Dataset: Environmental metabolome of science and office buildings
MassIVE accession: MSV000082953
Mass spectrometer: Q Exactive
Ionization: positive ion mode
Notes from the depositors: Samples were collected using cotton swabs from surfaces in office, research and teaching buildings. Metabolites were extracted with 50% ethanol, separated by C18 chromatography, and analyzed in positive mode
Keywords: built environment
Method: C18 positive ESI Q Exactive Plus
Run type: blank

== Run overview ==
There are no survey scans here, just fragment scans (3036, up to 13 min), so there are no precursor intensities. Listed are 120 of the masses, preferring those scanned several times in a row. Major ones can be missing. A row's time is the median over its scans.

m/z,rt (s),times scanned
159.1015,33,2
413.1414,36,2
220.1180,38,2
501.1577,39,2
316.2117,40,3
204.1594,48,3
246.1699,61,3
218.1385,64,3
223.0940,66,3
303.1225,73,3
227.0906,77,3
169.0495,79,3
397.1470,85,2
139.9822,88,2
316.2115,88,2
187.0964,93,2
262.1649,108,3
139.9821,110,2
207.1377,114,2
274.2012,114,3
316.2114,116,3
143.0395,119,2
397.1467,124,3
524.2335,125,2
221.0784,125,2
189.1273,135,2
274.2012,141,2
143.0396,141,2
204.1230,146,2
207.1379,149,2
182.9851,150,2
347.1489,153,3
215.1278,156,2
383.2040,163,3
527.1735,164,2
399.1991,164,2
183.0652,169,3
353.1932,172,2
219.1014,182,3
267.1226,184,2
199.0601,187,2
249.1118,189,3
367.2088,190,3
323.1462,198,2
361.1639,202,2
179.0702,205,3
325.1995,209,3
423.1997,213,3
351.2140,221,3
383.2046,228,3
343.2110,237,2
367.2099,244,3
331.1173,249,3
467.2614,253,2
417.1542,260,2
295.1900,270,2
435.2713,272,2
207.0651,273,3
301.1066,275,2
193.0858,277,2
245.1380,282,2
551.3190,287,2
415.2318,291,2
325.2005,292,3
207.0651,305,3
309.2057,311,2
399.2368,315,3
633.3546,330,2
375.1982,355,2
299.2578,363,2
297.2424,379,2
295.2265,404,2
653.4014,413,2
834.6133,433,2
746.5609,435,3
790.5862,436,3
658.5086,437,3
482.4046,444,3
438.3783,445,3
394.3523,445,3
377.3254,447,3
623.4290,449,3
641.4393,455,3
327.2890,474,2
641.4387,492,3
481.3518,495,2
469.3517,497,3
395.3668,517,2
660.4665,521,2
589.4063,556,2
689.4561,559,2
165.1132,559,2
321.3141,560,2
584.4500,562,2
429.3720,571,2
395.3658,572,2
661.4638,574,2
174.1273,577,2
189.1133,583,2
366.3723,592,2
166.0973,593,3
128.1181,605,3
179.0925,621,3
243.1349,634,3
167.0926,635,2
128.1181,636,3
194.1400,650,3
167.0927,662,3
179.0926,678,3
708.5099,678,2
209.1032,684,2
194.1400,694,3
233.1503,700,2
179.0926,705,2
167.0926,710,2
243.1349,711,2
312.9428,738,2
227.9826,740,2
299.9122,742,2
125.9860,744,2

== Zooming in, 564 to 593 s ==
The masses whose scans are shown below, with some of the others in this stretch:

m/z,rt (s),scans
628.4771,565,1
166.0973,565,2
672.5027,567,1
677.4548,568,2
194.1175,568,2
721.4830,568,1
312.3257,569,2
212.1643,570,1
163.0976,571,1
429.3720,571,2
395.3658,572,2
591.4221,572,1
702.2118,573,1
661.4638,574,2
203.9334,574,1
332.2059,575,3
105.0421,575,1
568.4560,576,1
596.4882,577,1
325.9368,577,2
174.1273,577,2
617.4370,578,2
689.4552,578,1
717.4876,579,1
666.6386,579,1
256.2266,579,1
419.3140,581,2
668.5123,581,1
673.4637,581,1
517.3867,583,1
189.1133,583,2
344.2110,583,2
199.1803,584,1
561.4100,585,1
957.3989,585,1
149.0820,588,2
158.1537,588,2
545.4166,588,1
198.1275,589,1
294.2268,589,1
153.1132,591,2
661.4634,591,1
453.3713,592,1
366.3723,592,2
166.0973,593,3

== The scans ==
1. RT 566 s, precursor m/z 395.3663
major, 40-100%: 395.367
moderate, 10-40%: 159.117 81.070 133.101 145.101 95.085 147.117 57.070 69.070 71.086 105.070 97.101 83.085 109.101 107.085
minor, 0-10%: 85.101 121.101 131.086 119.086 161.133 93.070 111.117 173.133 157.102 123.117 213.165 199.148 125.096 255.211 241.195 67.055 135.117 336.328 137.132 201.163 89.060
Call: Ion C29H47+, likely [M+H-2H2O]+ of C29H50O2; structure open.
Assigned peaks: 57.070 C4H9+ | 67.055 C5H7+ | 69.070 C5H9+ | 71.086 C5H11+ | 81.070 C6H9+ | 83.085 C6H11+ | 85.101 C6H13+ | 93.070 C7H9+ | 95.085 C7H11+ | 97.101 C7H13+ | 105.070 C8H9+ | 107.085 C8H11+ | 109.101 C8H13+ | 111.117 C8H15+ | 119.086 C9H11+ | 123.117 C9H15+ | 131.086 C10H11+ | 133.101 C10H13+ | 135.117 C10H15+ | 137.132 C10H17+ | 145.101 C11H13+ | 147.117 C11H15+ | 157.102 C12H13+ | 159.117 C12H15+ | 161.133 C12H17+ | 173.133 C13H17+ | 199.148 C15H19+ | 201.163 C15H21+ | 241.195 C18H25+ | 255.211 C19H27+ | 395.367 C29H47+ (precursor)

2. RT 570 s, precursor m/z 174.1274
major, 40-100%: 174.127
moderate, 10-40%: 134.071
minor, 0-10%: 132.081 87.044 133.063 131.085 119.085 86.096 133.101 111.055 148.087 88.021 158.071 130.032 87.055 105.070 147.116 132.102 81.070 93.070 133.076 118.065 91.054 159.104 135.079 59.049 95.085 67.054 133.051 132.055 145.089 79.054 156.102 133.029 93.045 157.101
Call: Tentative composition C12H16N+.

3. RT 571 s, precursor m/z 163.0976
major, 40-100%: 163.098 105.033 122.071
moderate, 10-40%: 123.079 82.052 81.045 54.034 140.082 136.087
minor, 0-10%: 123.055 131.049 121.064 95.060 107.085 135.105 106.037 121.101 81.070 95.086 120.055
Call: The ion is C8H11N4+.
Assigned peaks: 54.034 C3H4N+ | 81.045 C4H5N2+ | 95.060 C5H7N2+ | 122.071 C6H8N3+ | 136.087 C7H10N3+ | 163.098 C8H11N4+ (precursor)

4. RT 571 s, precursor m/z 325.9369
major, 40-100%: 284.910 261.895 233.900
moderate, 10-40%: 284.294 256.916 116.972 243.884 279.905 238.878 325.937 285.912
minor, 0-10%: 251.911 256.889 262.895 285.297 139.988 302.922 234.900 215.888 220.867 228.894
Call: Reads as inorganic or metal-containing ion.

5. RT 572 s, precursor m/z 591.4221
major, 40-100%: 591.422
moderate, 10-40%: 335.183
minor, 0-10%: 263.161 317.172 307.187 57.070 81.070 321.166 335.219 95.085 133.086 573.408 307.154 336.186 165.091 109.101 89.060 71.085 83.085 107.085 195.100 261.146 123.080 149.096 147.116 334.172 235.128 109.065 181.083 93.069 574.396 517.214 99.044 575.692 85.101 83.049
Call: Fragments with one fitting formula: 149.096 C10H13O+, 133.086 C6H13O3+, 109.101 C8H13+, 109.065 C7H9O+, 107.085 C8H11+, 95.085 C7H11+, 93.069 C7H9+, 89.060 C4H9O2+, 83.085 C6H11+, 81.070 C6H9+, 71.085 C5H11+, 57.070 C4H9+. Formula candidates: C33H60NaO7+, score 0.35.

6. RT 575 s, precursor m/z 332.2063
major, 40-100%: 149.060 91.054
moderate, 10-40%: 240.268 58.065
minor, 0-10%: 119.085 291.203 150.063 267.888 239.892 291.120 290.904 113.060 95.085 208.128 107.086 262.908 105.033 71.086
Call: Tentative composition C16H30NO6+. The call may need more than this one scan.
Assigned peaks: 58.065 C3H8N+ | 91.054 C7H7+ | 95.085 C7H11+ | 113.060 C6H9O2+ | 119.085 C9H11+ | 149.060 C9H9O2+

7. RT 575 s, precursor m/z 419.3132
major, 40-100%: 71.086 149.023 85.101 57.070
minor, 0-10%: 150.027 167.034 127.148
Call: Ion C26H43O4+, likely [M+H]+ of C26H42O4; structure open.
Assigned peaks: 57.070 C4H9+ | 71.086 C5H11+ | 85.101 C6H13+ | 127.148 C9H19+ | 149.023 C8H5O3+ | 167.034 C8H7O4+

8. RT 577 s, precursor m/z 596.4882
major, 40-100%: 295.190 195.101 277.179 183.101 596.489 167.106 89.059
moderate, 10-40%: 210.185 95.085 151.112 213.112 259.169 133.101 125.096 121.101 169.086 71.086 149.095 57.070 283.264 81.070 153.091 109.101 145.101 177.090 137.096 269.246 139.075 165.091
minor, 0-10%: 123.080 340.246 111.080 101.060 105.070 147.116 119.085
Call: The ion is C35H66NO6+.
Assigned peaks: 57.070 C4H9+ | 71.086 C5H11+ | 81.070 C6H9+ | 95.085 C7H11+ | 101.060 C5H9O2+ | 105.070 C8H9+ | 109.101 C8H13+ | 111.080 C7H11O+ | 119.085 C9H11+ | 133.101 C10H13+ | 137.096 C9H13O+ | 139.075 C8H11O2+ | 145.101 C11H13+ | 147.116 C11H15+ | 149.095 C10H13O+ | 151.112 C10H15O+ | 153.091 C9H13O2+ | 165.091 C10H13O2+ | 167.106 C10H15O2+ | 169.086 C9H13O3+ | 177.090 C11H13O2+ | 183.101 C10H15O3+ | 195.101 C11H15O3+ | 210.185 C13H24NO+ | 213.112 C11H17O4+ | 259.169 C17H23O2+ | 269.246 C17H33O2+ | 277.179 C17H25O3+ | 283.264 C18H35O2+ | 295.190 C17H27O4+ | 596.489 C35H66NO6+ (precursor)

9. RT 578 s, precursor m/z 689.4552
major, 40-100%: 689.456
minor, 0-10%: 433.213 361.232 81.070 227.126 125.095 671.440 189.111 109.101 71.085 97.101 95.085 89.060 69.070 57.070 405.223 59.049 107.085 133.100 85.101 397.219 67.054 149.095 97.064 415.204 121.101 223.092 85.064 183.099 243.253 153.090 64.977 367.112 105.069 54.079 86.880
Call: Fragments with one fitting formula: 133.100 C10H13+, 109.101 C8H13+, 107.085 C8H11+, 105.069 C8H9+, 97.101 C7H13+, 97.064 C6H9O+, 95.085 C7H11+, 89.060 C4H9O2+, 85.101 C6H13+, 85.064 C5H9O+, 81.070 C6H9+, 71.085 C5H11+, 69.070 C5H9+, 67.054 C5H7+, 59.049 C3H7O+, 57.070 C4H9+. Possible markers: 89.060 (polyethylene glycol unit).

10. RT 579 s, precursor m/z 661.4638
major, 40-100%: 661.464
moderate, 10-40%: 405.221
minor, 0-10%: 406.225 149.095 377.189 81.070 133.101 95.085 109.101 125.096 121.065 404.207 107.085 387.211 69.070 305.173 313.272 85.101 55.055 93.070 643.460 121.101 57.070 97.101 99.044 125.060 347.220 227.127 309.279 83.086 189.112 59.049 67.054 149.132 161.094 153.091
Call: Tentative composition C37H66NaO8+.

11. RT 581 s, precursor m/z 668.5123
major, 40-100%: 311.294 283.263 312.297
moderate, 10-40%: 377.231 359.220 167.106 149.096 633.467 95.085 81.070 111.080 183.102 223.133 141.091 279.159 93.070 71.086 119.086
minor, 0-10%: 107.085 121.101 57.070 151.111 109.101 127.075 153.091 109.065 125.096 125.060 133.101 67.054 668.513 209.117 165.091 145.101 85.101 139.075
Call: Ion C38H70NO8+, likely [M+NH4]+ of C38H66O8; structure open.
Assigned peaks: 57.070 C4H9+ | 67.054 C5H7+ | 71.086 C5H11+ | 81.070 C6H9+ | 85.101 C6H13+ | 93.070 C7H9+ | 95.085 C7H11+ | 107.085 C8H11+ | 109.065 C7H9O+ | 109.101 C8H13+ | 111.080 C7H11O+ | 119.086 C9H11+ | 125.060 C7H9O2+ | 127.075 C7H11O2+ | 133.101 C10H13+ | 139.075 C8H11O2+ | 141.091 C8H13O2+ | 145.101 C11H13+ | 149.096 C10H13O+ | 151.111 C10H15O+ | 153.091 C9H13O2+ | 165.091 C10H13O2+ | 167.106 C10H15O2+ | 183.102 C10H15O3+ | 209.117 C12H17O3+ | 223.133 C13H19O3+ | 279.159 C16H23O4+ | 283.263 C18H35O2+ | 311.294 C20H39O2+ | 359.220 C22H31O4+ | 668.513 C38H70NO8+ (precursor)

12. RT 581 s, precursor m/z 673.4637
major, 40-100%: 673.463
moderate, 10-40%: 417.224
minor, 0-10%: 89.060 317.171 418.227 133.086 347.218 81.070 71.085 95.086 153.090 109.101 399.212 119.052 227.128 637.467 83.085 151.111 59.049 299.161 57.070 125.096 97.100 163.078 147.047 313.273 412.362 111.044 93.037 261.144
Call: Ion C38H66NaO8+, likely [M+Na]+ of C38H66O8; structure open. This ion alone may not settle the call.
Assigned peaks: 71.085 C5H11+ | 81.070 C6H9+ | 83.085 C6H11+ | 95.086 C7H11+ | 109.101 C8H13+ | 151.111 C10H15O+ | 153.090 C9H13O2+ | 227.128 C12H19O4+ | 317.171 C17H26NaO4+ | 347.218 C19H32NaO4+ | 417.224 C22H34NaO6+ | 637.467 C37H65O8+ | 673.463 C38H66NaO8+ (precursor)

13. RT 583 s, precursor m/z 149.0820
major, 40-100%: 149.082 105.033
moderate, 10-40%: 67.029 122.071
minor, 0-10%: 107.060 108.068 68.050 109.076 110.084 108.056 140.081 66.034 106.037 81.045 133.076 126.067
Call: Ion C7H9N4+, likely [M+H]+ of C7H8N4; structure open.
Chance of each structure for C7H8N4 [M+H]+: (4,6-Dimethylpyrimidin-2-yl)cyanamide, Cc1cc(C)nc(NC#N)n1 (17%) | (2,6-dimethylpyrimidin-4-yl)cyanamide, Cc1cc(NC#N)nc(C)n1 (10%) | 5,7-dimethyl-[1,2,4]triazolo[1,5-a]pyrimidine, Cc1cc(C)n2ncnc2n1 (6%) | other (67%)
Assigned peaks: 66.034 C4H4N+ | 67.029 C3H3N2+ | 68.050 C4H6N+ | 81.045 C4H5N2+ | 107.060 C6H7N2+ | 108.056 C5H6N3+ | 108.068 C6H8N2+• | 109.076 C6H9N2+ | 122.071 C6H8N3+ | 149.082 C7H9N4+ (precursor)

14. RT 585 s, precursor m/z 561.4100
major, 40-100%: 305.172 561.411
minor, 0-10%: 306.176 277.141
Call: Ion C32H58NaO6+, likely [M+Na]+ of C32H58O6; structure open. Likely class: Fatty Acyls.
Assigned peaks: 277.141 C14H22NaO4+ | 305.172 C16H26NaO4+ | 561.411 C32H58NaO6+ (precursor)

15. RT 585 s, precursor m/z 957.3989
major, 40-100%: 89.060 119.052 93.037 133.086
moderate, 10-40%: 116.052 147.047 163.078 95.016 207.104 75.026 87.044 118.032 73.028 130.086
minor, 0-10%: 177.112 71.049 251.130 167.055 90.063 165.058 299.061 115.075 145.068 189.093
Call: Fragments with one fitting formula: 133.086 C6H13O3+, 130.086 C6H12NO2+, 115.075 C6H11O2+, 89.060 C4H9O2+, 87.044 C4H7O2+, 73.028 C3H5O2+, 71.049 C4H7O+. Possible markers: 133.086 (polyethylene glycol unit), 89.060 (polyethylene glycol unit).

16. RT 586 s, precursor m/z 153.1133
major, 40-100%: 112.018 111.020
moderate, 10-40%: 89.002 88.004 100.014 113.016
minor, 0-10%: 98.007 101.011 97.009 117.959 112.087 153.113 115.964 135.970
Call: The ion is C7H13N4+. This scan alone may not settle the call. Much of the strong signal is not assigned to this ion.

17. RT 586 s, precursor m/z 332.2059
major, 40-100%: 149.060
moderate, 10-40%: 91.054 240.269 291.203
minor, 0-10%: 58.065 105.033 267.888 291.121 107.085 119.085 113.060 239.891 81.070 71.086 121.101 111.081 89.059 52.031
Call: Tentative composition C16H30NO6+. The call may need more than this one scan.
Assigned peaks: 58.065 C3H8N+ | 71.086 C5H11+ | 81.070 C6H9+ | 91.054 C7H7+ | 105.033 C7H5O+ | 107.085 C8H11+ | 113.060 C6H9O2+ | 119.085 C9H11+ | 149.060 C9H9O2+

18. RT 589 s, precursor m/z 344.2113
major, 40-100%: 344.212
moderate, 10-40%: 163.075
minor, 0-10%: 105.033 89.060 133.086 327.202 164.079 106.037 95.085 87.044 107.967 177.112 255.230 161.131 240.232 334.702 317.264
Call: Fragments with one fitting formula: 133.086 C6H13O3+, 95.085 C7H11+, 89.060 C4H9O2+, 87.044 C4H7O2+. Possible markers: 133.086 (polyethylene glycol unit), 89.060 (polyethylene glycol unit).

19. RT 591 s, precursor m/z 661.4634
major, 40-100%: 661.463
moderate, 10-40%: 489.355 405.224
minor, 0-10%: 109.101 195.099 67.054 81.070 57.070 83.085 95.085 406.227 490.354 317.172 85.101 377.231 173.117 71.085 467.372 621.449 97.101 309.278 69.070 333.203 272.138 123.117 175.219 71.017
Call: Tentative composition C37H66NaO8+.
Assigned peaks: 57.070 C4H9+ | 67.054 C5H7+ | 69.070 C5H9+ | 71.085 C5H11+ | 81.070 C6H9+ | 83.085 C6H11+ | 85.101 C6H13+ | 95.085 C7H11+ | 97.101 C7H13+ | 109.101 C8H13+ | 123.117 C9H15+ | 173.117 C9H17O3+ | 195.099 C9H16NaO3+ | 309.278 C20H37O2+ | 317.172 C17H26NaO4+ | 333.203 C18H30NaO4+ | 377.231 C22H33O5+ | 405.224 C21H34NaO6+ | 467.372 C28H51O5+ | 489.355 C28H50NaO5+ | 661.463 C37H66NaO8+ (precursor)

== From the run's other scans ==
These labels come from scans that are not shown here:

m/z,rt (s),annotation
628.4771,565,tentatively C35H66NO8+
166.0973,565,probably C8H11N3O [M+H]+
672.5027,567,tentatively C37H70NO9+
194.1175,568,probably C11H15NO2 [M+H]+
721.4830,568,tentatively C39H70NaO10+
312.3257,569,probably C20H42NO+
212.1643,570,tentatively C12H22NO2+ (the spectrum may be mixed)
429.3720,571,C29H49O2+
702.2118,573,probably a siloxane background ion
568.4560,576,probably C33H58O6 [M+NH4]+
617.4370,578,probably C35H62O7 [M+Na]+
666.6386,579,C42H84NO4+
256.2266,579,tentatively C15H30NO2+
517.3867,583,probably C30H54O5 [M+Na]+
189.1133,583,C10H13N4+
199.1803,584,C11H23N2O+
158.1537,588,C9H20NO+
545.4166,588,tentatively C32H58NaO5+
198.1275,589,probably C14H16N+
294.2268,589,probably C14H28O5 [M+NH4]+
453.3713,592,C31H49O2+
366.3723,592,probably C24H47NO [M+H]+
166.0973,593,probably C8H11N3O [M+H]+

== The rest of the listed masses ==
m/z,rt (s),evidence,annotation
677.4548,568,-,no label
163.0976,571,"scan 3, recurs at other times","C8H11N4+ (perhaps background, or a peak's tail)"
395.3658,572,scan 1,probably C29H50O2 [M+H-2H2O]+
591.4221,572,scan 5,no label
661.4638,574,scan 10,tentatively C37H66NaO8+
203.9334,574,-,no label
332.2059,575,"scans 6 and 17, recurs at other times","tentatively C16H30NO6+ (perhaps background, or a peak's tail)"
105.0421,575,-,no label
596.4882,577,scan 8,C35H66NO6+
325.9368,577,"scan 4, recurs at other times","probably an inorganic or metal-containing ion (perhaps background, or a peak's tail)"
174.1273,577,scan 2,tentatively C12H16N+
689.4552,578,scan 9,no label
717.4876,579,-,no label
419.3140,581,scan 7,probably C26H42O4 [M+H]+
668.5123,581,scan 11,probably C38H66O8 [M+NH4]+
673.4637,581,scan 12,probably C38H66O8 [M+Na]+
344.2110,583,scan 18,no label
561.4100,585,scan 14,probably C32H58O6 [M+Na]+
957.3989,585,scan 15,no label
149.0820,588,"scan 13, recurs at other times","probably C7H8N4 [M+H]+ (perhaps background, or a peak's tail)"
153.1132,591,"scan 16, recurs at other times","probably C7H13N4+ (the spectrum may be mixed) (perhaps background, or a peak's tail)"
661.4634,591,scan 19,tentatively C37H66NaO8+